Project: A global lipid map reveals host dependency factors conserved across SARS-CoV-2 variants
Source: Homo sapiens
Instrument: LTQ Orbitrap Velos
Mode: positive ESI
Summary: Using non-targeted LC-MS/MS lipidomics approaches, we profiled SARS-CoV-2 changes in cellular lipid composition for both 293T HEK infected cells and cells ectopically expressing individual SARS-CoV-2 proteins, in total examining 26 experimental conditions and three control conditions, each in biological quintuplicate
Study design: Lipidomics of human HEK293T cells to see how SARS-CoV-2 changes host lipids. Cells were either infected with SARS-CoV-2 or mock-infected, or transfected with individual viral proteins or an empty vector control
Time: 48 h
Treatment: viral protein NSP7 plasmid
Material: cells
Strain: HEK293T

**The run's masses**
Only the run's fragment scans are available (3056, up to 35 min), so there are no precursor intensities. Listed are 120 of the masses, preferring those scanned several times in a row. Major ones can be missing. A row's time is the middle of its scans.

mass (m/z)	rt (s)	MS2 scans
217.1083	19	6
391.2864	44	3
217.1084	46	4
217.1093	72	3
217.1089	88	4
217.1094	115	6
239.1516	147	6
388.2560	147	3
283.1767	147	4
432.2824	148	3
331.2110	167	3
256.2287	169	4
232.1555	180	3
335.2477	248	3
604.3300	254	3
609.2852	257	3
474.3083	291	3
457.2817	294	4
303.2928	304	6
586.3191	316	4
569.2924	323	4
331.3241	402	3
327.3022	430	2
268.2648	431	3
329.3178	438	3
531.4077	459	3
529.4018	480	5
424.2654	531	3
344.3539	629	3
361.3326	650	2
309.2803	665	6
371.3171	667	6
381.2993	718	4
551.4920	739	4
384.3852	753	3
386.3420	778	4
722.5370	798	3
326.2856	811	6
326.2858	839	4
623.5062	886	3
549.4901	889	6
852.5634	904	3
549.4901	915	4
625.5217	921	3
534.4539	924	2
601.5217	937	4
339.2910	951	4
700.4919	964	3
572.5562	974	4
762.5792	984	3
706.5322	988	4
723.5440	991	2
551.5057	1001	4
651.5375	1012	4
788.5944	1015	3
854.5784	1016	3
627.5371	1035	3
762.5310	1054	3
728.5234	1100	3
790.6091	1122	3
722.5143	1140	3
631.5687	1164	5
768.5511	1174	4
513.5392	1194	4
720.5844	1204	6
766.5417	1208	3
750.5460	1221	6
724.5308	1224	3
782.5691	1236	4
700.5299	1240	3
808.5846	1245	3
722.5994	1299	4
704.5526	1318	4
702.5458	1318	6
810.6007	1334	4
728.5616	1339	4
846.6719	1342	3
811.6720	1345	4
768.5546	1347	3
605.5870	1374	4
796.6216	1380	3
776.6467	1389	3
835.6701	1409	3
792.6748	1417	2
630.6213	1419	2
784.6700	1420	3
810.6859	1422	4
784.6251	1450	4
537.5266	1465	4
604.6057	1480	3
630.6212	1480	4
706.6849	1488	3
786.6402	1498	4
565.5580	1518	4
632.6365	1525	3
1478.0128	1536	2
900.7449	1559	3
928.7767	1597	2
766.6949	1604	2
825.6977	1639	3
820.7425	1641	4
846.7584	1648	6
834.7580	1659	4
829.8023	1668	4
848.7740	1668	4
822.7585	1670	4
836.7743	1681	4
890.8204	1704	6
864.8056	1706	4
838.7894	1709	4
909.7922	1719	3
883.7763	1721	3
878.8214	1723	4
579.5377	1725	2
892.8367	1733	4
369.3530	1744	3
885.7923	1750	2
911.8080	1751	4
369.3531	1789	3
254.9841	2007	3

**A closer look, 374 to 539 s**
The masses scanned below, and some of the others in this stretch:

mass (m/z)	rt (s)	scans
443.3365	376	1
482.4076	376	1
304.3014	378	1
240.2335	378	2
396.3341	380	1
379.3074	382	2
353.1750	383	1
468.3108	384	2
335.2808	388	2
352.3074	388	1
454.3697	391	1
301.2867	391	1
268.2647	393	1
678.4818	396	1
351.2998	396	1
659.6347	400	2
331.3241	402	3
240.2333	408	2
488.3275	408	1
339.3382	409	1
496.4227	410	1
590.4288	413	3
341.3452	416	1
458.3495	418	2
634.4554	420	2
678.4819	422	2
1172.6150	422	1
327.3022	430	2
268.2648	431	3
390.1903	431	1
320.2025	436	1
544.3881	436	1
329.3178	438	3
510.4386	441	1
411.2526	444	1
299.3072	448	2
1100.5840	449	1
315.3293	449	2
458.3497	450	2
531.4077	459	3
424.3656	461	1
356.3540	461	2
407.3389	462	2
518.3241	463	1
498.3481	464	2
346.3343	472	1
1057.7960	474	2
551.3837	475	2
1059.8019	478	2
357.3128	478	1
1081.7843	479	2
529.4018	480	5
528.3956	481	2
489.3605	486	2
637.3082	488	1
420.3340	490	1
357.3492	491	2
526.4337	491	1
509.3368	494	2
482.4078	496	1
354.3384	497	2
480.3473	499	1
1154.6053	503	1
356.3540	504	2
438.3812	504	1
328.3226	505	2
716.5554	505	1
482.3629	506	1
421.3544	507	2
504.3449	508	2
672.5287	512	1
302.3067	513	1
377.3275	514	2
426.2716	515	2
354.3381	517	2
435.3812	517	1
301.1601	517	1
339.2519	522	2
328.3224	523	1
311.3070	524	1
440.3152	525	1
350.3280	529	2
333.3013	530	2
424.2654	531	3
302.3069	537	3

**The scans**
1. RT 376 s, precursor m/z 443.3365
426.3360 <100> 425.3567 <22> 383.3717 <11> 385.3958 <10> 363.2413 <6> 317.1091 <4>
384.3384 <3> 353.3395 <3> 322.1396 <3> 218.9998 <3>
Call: Tentative composition C23H48NaO6+. Another ion of the same compound would help confirm this. Some main peaks are unassigned, so the spectrum may be mixed.

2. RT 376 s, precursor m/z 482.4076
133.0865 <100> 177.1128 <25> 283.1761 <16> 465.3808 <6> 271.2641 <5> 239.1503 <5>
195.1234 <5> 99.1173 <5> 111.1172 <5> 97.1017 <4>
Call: Likely formula C25H52O7 ([M+NH4]+, ion C25H56NO7+).
Chance of each structure for C25H52O7 [M+NH4]+: CCCCCCCCCCCCCOCCOCCOCCOCCOCCOCCO, p=15% | CCCCCCCCCCCC(C)OCCOCCOCCOCCOCCOCCO (in silico), p=8% | not listed, p=77%
Assigned peaks: 97.1017: C7H13+ | 99.1173: C7H15+ | 111.1172: C8H15+ | 195.1234: C8H19O5+ | 239.1503: C10H23O6+ | 283.1761: C12H27O7+ | 465.3808: C25H53O7+ (loss of NH3)

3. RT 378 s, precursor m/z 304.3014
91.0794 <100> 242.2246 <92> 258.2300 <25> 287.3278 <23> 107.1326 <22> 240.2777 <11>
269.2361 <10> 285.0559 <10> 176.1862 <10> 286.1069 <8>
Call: Tentative composition C21H38N+. This scan alone may not settle the call. Some main peaks are unassigned, so the spectrum may be mixed.

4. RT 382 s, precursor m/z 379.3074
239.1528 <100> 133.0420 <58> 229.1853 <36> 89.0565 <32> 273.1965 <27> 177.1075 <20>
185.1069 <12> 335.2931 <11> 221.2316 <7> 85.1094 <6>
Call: Composition C20H43O6+; not identified further. This scan alone may not settle the call. Some main peaks are unassigned, so the spectrum may be mixed.

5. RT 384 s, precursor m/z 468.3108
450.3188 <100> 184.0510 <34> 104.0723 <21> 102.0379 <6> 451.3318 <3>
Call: Composition C22H47NO7P+; not identified further. This scan alone may not settle the call. Some main peaks are unassigned, so the spectrum may be mixed.

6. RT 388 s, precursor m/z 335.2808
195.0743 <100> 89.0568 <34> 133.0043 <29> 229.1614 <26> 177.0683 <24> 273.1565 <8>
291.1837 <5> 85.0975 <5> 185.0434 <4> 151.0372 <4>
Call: Composition C18H39O5+; not identified further. This scan alone may not settle the call. Some main peaks are unassigned, so the spectrum may be mixed.

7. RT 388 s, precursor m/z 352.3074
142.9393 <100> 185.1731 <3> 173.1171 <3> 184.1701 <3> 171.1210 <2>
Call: Tentative composition C18H42NO5+. Another ion of the same compound would help confirm this. Some main peaks are unassigned, so the spectrum may be mixed.

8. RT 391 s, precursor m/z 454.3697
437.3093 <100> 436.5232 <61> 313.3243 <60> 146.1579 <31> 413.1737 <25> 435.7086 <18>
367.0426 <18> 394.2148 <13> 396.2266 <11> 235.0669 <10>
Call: Tentative composition C30H48NO2+. This scan alone may not settle the call. Some main peaks are unassigned, so the spectrum may be mixed.

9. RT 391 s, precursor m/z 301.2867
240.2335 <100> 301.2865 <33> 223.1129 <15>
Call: Tentatively lauramidopropyl dimethylamine oxide, CCCCCCCCCCCC(=O)NCCC[N+](C)(C)[O-] or a related isomer (C17H36N2O2, [M+H]+).
Assigned peaks: 240.2335: C15H30NO+ (loss of C2H7NO) | 301.2865: C17H37N2O2+ precursor

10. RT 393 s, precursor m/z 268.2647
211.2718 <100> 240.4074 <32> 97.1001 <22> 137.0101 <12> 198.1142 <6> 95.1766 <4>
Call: Tentative composition C17H34NO+. Some main peaks are unassigned, so the spectrum may be mixed.

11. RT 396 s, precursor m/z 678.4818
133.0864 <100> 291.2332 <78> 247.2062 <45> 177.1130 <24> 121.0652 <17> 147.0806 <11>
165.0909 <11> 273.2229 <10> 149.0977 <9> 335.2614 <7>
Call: Tentatively CCCCCCCCCc1ccc(OCCOCCOCCOCCOCCOCCOCCOCCOCCOCCO)cc1 or a related isomer (C35H64O11, [M+NH4]+). Likely class: Phenol ethers.
Chance of each structure for C35H64O11 [M+NH4]+: CCCCCCCCCc1ccc(OCCOCCOCCOCCOCCOCCOCCOCCOCCOCCO)cc1, p=34% | CC(C)CC(C)CC(C)c1ccc(OCCOCCOCCOCCOCCOCCOCCOCCOCCOCCO)cc1, p=6% | CCC(C)CCC(CC)c1ccc(OCCOCCOCCOCCOCCOCCOCCOCCOCCOCCO)cc1, p=6% | CCCCCCC(C)(C)c1ccc(OCCOCCOCCOCCOCCOCCOCCOCCOCCOCCO)cc1, p=4% | CC(C)CCCCCCc1ccc(OCCOCCOCCOCCOCCOCCOCCOCCOCCOCCO)cc1, p=3% | not listed, p=47%
Assigned peaks: 121.0652: C8H9O+ | 133.0864: C6H13O3+ | 147.0806: C10H11O+ | 149.0977: C10H13O+ | 165.0909: C10H13O2+ | 177.1130: C8H17O4+ | 247.2062: C17H27O+ | 273.2229: C19H29O+ | 291.2332: C19H31O2+

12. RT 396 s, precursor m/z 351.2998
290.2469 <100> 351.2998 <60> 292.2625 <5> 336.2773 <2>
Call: Tentative composition C19H40N2NaO2+. Likely class: Fatty Acyls.
Assigned peaks: 290.2469: C17H33NNaO+ (loss of C2H7NO) | 292.2625: C17H35NNaO+ (loss of C2H5NO) | 351.2998: C19H40N2NaO2+ precursor

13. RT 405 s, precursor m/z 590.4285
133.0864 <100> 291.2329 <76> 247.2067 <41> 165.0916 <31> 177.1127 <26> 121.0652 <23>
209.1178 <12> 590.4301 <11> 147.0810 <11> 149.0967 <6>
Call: Tentatively CCCCCCCCCc1ccc(OCCOCCOCCOCCOCCOCCOCCOCCO)cc1 or a related isomer (C31H56O9, [M+NH4]+).
Chance of each structure for C31H56O9 [M+NH4]+: CCCCCCCCCc1ccc(OCCOCCOCCOCCOCCOCCOCCOCCO)cc1, p=32% | CCCCCCC(C)(C)c1ccc(OCCOCCOCCOCCOCCOCCOCCOCCO)cc1, p=6% | CCC(C)CCC(CC)c1ccc(OCCOCCOCCOCCOCCOCCOCCOCCO)cc1, p=4% | CCCCC(CCCC)c1ccc(OCCOCCOCCOCCOCCOCCOCCOCCO)cc1, p=4% | CCCCCC(C)(CC)c1ccc(OCCOCCOCCOCCOCCOCCOCCOCCO)cc1, p=3% | not listed, p=51%
Assigned peaks: 121.0652: C8H9O+ | 147.0810: C10H11O+ | 149.0967: C10H13O+ | 165.0916: C10H13O2+ | 209.1178: C12H17O3+ | 247.2067: C17H27O+ | 291.2329: C19H31O2+ | 590.4301: C31H60NO9+ precursor

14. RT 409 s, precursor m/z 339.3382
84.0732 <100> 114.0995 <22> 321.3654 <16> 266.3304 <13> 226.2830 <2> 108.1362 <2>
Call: Composition C21H43N2O+; not identified further. This scan alone may not settle the call. Some main peaks are unassigned, so the spectrum may be mixed.

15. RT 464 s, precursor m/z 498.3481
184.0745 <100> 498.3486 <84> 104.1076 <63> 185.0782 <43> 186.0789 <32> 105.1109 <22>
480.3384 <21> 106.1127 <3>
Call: Tentative composition C24H51NO7P+. The selected precursor is its M+2 isotope peak.

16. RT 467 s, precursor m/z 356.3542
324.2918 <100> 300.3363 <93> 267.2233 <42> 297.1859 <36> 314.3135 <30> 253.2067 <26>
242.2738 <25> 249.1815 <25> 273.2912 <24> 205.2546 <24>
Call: Tentative composition C22H46NO2+. Some main peaks are unassigned, so the spectrum may be mixed.

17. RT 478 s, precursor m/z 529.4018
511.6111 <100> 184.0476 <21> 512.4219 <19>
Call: Tentative composition C32H53N2O4+. This scan alone may not settle the call. Some main peaks are unassigned, so the spectrum may be mixed.

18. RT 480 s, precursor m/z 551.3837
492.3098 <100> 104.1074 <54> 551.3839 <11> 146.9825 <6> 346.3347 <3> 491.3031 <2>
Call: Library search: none. No formula scored well. Neutral losses: C3H9N to 492.3098. Small ions: 104.1074 C5H14NO+.

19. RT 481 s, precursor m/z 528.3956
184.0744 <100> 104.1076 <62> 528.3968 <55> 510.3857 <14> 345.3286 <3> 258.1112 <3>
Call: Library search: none. No formula scored well. Neutral losses: H2O to 510.3857. Small ions: 104.1076 C5H14NO+.

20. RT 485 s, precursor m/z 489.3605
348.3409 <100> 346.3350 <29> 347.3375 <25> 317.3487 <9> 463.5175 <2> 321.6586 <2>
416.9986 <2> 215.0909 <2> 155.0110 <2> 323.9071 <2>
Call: Tentative composition C30H49O5+. This scan alone may not settle the call.
Chance of each structure for C30H48O5 [M+H]+: bayogenin, CC1(C)CCC2(C(=O)O)CCC3(C)C(=CCC4C5(C)CC(O)C(O)C(C)(CO)C5CCC43C)C2C1, p=11% | not listed, p=89%

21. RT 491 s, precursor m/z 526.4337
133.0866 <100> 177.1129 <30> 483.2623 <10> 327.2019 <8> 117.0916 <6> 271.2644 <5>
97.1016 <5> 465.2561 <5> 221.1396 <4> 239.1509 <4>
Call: Likely formula C27H56O8 ([M+NH4]+, ion C27H60NO8+). Likely class: Organooxygen compounds.
Chance of each structure for C27H56O8 [M+NH4]+: CCCCCCCCCCCCCOCCOCCOCCOCCOCCOCCOCCO, p=23% | CC(C)CCCCCCCCCCOCCOCCOCCOCCOCCOCCOCCO, p=15% | not listed, p=62%
Assigned peaks: 97.1016: C7H13+ | 117.0916: C6H13O2+ | 271.2644: C17H35O2+

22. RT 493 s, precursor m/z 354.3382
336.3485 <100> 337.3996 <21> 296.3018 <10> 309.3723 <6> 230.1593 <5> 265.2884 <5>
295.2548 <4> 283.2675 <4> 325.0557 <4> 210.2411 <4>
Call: Tentative composition C22H44NO2+. Some main peaks are unassigned, so the spectrum may be mixed.

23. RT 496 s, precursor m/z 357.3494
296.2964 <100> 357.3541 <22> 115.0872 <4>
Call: Likely formula C21H44N2O2 ([M+H]+, ion C21H45N2O2+).
Chance of each structure for C21H44N2O2 [M+H]+: 3-(hexadecanoylamino)-N,N-dimethylpropan-1-amine oxide, CCCCCCCCCCCCCCCC(=O)NCCC[N+](C)(C)[O-], p=15% | N-[3-(2-hydroxyethylamino)propyl]hexadecanamide, CCCCCCCCCCCCCCCC(=O)NCCCNCCO, p=7% | not listed, p=78%
Assigned peaks: 296.2964: C19H38NO+ (loss of C2H7NO)

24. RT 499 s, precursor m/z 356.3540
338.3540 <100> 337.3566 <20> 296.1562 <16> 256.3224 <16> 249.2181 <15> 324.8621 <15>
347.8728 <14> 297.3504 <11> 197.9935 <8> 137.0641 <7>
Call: Tentative composition C22H46NO2+. Some main peaks are unassigned, so the spectrum may be mixed.

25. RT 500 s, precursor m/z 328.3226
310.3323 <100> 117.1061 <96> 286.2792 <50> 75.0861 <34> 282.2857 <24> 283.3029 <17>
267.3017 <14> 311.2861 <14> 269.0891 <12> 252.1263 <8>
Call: Tentative composition C20H42NO2+. Some main peaks are unassigned, so the spectrum may be mixed.

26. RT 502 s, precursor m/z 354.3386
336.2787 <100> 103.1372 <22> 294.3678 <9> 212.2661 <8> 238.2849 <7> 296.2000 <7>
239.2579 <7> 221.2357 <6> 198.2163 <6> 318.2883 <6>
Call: Tentative composition C22H44NO2+. This scan alone may not settle the call. Some main peaks are unassigned, so the spectrum may be mixed.

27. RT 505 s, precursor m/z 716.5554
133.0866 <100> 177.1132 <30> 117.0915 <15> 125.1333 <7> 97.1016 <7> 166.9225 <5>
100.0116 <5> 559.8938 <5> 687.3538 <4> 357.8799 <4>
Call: Likely formula C36H74O12 ([M+NH4]+, ion C36H78NO12+). Likely class: Organooxygen compounds.
Chance of each structure for C36H74O12 [M+NH4]+: CCCCCCCCCCCCCCOCCOCCOCCOCCOCCOCCOCCOCCOCCOCCOCCO, p=52% | not listed, p=48%
Assigned peaks: 97.1016: C7H13+ | 117.0915: C6H13O2+ | 125.1333: C9H17+ | 133.0866: C6H13O3+ | 177.1132: C8H17O4+

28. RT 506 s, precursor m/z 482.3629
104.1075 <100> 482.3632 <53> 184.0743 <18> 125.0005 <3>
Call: Probably LPC O-16:0, C24H52NO6P, as [M+H]+.
Assigned peaks: 104.1075: C5H14NO+ | 184.0743: C5H15NO4P+ | 482.3632: C24H53NO6P+ precursor

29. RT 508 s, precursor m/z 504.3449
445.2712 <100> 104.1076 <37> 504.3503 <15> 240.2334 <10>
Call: Appears at about the same time as scan 28, and together they fit one molecule, C24H52NO6P, as [M+H]+ there and [M+Na]+ here. A weak lead: LPC O-16:0, C24H52NO6P, [M+Na]+.
Assigned peaks: 104.1076: C5H14NO+ | 240.2334: C15H30NO+ | 445.2712: C21H43NaO6P+ (loss of C3H9N) | 504.3503: C24H52NNaO6P+ precursor

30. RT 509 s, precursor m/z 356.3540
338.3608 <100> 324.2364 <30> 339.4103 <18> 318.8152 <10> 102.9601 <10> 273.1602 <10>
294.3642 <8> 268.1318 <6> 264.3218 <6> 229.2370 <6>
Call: Tentative composition C22H46NO2+. Some main peaks are unassigned, so the spectrum may be mixed.

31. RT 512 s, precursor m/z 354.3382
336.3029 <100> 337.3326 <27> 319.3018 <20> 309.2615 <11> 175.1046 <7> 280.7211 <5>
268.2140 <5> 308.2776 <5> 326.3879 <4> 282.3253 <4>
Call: Tentative composition C22H44NO2+.

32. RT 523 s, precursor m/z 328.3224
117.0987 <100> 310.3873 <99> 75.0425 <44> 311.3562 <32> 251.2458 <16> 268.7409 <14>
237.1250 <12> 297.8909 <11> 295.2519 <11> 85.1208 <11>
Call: Tentative composition C20H42NO2+. Some main peaks are unassigned, so the spectrum may be mixed.

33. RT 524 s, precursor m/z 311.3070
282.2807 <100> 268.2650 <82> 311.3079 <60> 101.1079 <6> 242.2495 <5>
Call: Likely formula C19H38N2O ([M+H]+, ion C19H39N2O+).
Assigned peaks: 101.1079: C5H13N2+ | 242.2495: C15H32NO+ (loss of C4H7N) | 268.2650: C17H34NO+ (loss of C2H5N) | 282.2807: C18H36NO+ (loss of CH3N) | 311.3079: C19H39N2O+ precursor

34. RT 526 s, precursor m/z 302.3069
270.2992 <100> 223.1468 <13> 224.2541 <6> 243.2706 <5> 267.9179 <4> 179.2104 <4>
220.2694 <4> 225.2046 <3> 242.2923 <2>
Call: Composition C18H40NO2+; not identified further. Some main peaks are unassigned, so the spectrum may be mixed.

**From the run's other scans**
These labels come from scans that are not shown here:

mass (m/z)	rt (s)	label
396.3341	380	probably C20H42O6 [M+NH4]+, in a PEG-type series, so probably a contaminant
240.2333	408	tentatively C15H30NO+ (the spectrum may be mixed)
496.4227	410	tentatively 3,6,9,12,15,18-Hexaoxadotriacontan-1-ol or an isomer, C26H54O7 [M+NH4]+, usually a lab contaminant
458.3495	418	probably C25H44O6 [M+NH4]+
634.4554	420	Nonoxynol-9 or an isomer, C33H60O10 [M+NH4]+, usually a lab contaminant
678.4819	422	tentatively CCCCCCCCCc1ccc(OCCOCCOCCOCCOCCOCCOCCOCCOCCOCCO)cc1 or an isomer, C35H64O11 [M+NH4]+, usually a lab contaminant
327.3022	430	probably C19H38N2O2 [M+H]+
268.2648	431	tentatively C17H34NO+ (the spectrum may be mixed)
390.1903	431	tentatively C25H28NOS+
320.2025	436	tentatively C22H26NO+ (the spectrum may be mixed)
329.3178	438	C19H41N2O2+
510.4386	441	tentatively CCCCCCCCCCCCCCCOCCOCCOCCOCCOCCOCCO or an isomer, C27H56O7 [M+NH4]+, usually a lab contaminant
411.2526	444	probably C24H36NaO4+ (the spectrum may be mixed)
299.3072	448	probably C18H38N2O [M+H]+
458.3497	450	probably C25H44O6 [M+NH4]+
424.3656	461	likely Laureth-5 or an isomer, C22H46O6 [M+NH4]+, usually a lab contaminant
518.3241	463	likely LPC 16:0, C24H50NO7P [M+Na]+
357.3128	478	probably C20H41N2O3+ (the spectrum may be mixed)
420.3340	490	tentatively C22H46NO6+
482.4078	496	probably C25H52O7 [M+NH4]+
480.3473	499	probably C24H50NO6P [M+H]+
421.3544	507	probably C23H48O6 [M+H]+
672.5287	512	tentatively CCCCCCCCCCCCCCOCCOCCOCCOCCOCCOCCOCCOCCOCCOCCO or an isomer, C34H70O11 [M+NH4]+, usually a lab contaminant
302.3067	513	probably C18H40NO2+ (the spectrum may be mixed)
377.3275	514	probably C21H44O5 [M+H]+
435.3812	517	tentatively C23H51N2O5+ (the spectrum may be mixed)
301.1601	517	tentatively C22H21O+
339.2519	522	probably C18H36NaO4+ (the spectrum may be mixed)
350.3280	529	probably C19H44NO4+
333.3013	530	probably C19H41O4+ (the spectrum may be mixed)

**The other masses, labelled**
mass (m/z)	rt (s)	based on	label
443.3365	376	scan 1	tentatively C23H48NaO6+ (the spectrum may be mixed)
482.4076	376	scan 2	probably C25H52O7 [M+NH4]+
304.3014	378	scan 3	tentatively C21H38N+ (the spectrum may be mixed)
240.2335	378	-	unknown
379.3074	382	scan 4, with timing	probably [M+H]+ of the molecule that gives 396.3341 (C20H42O6), in a PEG-type series, so probably a contaminant
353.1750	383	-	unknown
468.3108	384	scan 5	probably C22H47NO7P+ (the spectrum may be mixed)
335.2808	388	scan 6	probably C18H39O5+ (the spectrum may be mixed)
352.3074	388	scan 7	tentatively C18H42NO5+ (the spectrum may be mixed), in a PEG-type series, so probably a contaminant
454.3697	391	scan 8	tentatively C30H48NO2+ (the spectrum may be mixed)
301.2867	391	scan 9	tentatively lauramidopropyl dimethylamine oxide or an isomer, C17H36N2O2 [M+H]+, usually a lab contaminant
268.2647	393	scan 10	tentatively C17H34NO+ (the spectrum may be mixed)
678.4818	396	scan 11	tentatively CCCCCCCCCc1ccc(OCCOCCOCCOCCOCCOCCOCCOCCOCCOCCO)cc1 or an isomer, C35H64O11 [M+NH4]+, usually a lab contaminant
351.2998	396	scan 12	tentatively C19H40N2NaO2+
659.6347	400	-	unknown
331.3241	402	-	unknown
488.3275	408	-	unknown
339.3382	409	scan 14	probably C21H43N2O+ (the spectrum may be mixed)
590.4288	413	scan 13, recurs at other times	tentatively CCCCCCCCCc1ccc(OCCOCCOCCOCCOCCOCCOCCOCCO)cc1 or an isomer, C31H56O9 [M+NH4]+, usually a lab contaminant (perhaps background, or a peak's tail)
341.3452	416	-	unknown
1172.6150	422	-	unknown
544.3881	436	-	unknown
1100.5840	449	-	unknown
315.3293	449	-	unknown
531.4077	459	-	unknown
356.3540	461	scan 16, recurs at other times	tentatively C22H46NO2+ (the spectrum may be mixed) (perhaps background, or a peak's tail)
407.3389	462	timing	probably [M+H]+ of the molecule that gives 424.3656 (likely Laureth-5 or an isomer), usually a lab contaminant
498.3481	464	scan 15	perhaps an isotope peak of C24H51NO7P+
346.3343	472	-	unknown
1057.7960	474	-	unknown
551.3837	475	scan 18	unknown
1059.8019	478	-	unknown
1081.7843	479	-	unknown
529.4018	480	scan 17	tentatively C32H53N2O4+ (the spectrum may be mixed)
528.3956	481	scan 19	unknown
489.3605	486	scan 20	tentatively C30H49O5+
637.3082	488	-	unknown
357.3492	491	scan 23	probably C21H44N2O2 [M+H]+
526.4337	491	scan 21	probably C27H56O8 [M+NH4]+
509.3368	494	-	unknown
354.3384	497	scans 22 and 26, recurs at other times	tentatively C22H44NO2+ (the spectrum may be mixed) (perhaps background, or a peak's tail)
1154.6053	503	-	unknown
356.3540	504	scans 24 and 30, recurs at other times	tentatively C22H46NO2+ (the spectrum may be mixed) (perhaps background, or a peak's tail)
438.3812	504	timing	probably [M+NH4]+ of the molecule that gives 421.3544 (C23H48O6)
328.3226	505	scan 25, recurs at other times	tentatively C20H42NO2+ (the spectrum may be mixed) (perhaps background, or a peak's tail)
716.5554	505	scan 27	probably C36H74O12 [M+NH4]+
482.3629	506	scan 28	likely LPC O-16:0, C24H52NO6P [M+H]+
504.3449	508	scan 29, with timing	probably [M+Na]+ of the molecule that gives 482.3629 (likely LPC O-16:0)
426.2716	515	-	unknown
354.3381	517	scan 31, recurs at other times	tentatively C22H44NO2+ (perhaps background, or a peak's tail)
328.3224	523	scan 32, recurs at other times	tentatively C20H42NO2+ (the spectrum may be mixed) (perhaps background, or a peak's tail)
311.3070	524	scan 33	probably C19H38N2O [M+H]+
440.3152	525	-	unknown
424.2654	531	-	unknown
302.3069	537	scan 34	probably C18H40NO2+ (the spectrum may be mixed)

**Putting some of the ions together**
- At 380 s, 2 masses probably come from one molecule, C20H42O6, in a PEG-type series, so probably a contaminant: 396.3341 [M+NH4]+ and 379.3074 [M+H]+.
- At 461 s, 2 masses probably come from one molecule, likely Laureth-5 or an isomer (C22H46O6), usually a lab contaminant: 424.3656 [M+NH4]+ and 407.3389 [M+H]+.
- At 506 s, 2 masses probably come from one molecule, likely LPC O-16:0 (C24H52NO6P): 482.3629 [M+H]+ and 504.3449 [M+Na]+.
- At 507 s, 2 masses probably come from one molecule, C23H48O6: 421.3544 [M+H]+ and 438.3812 [M+NH4]+.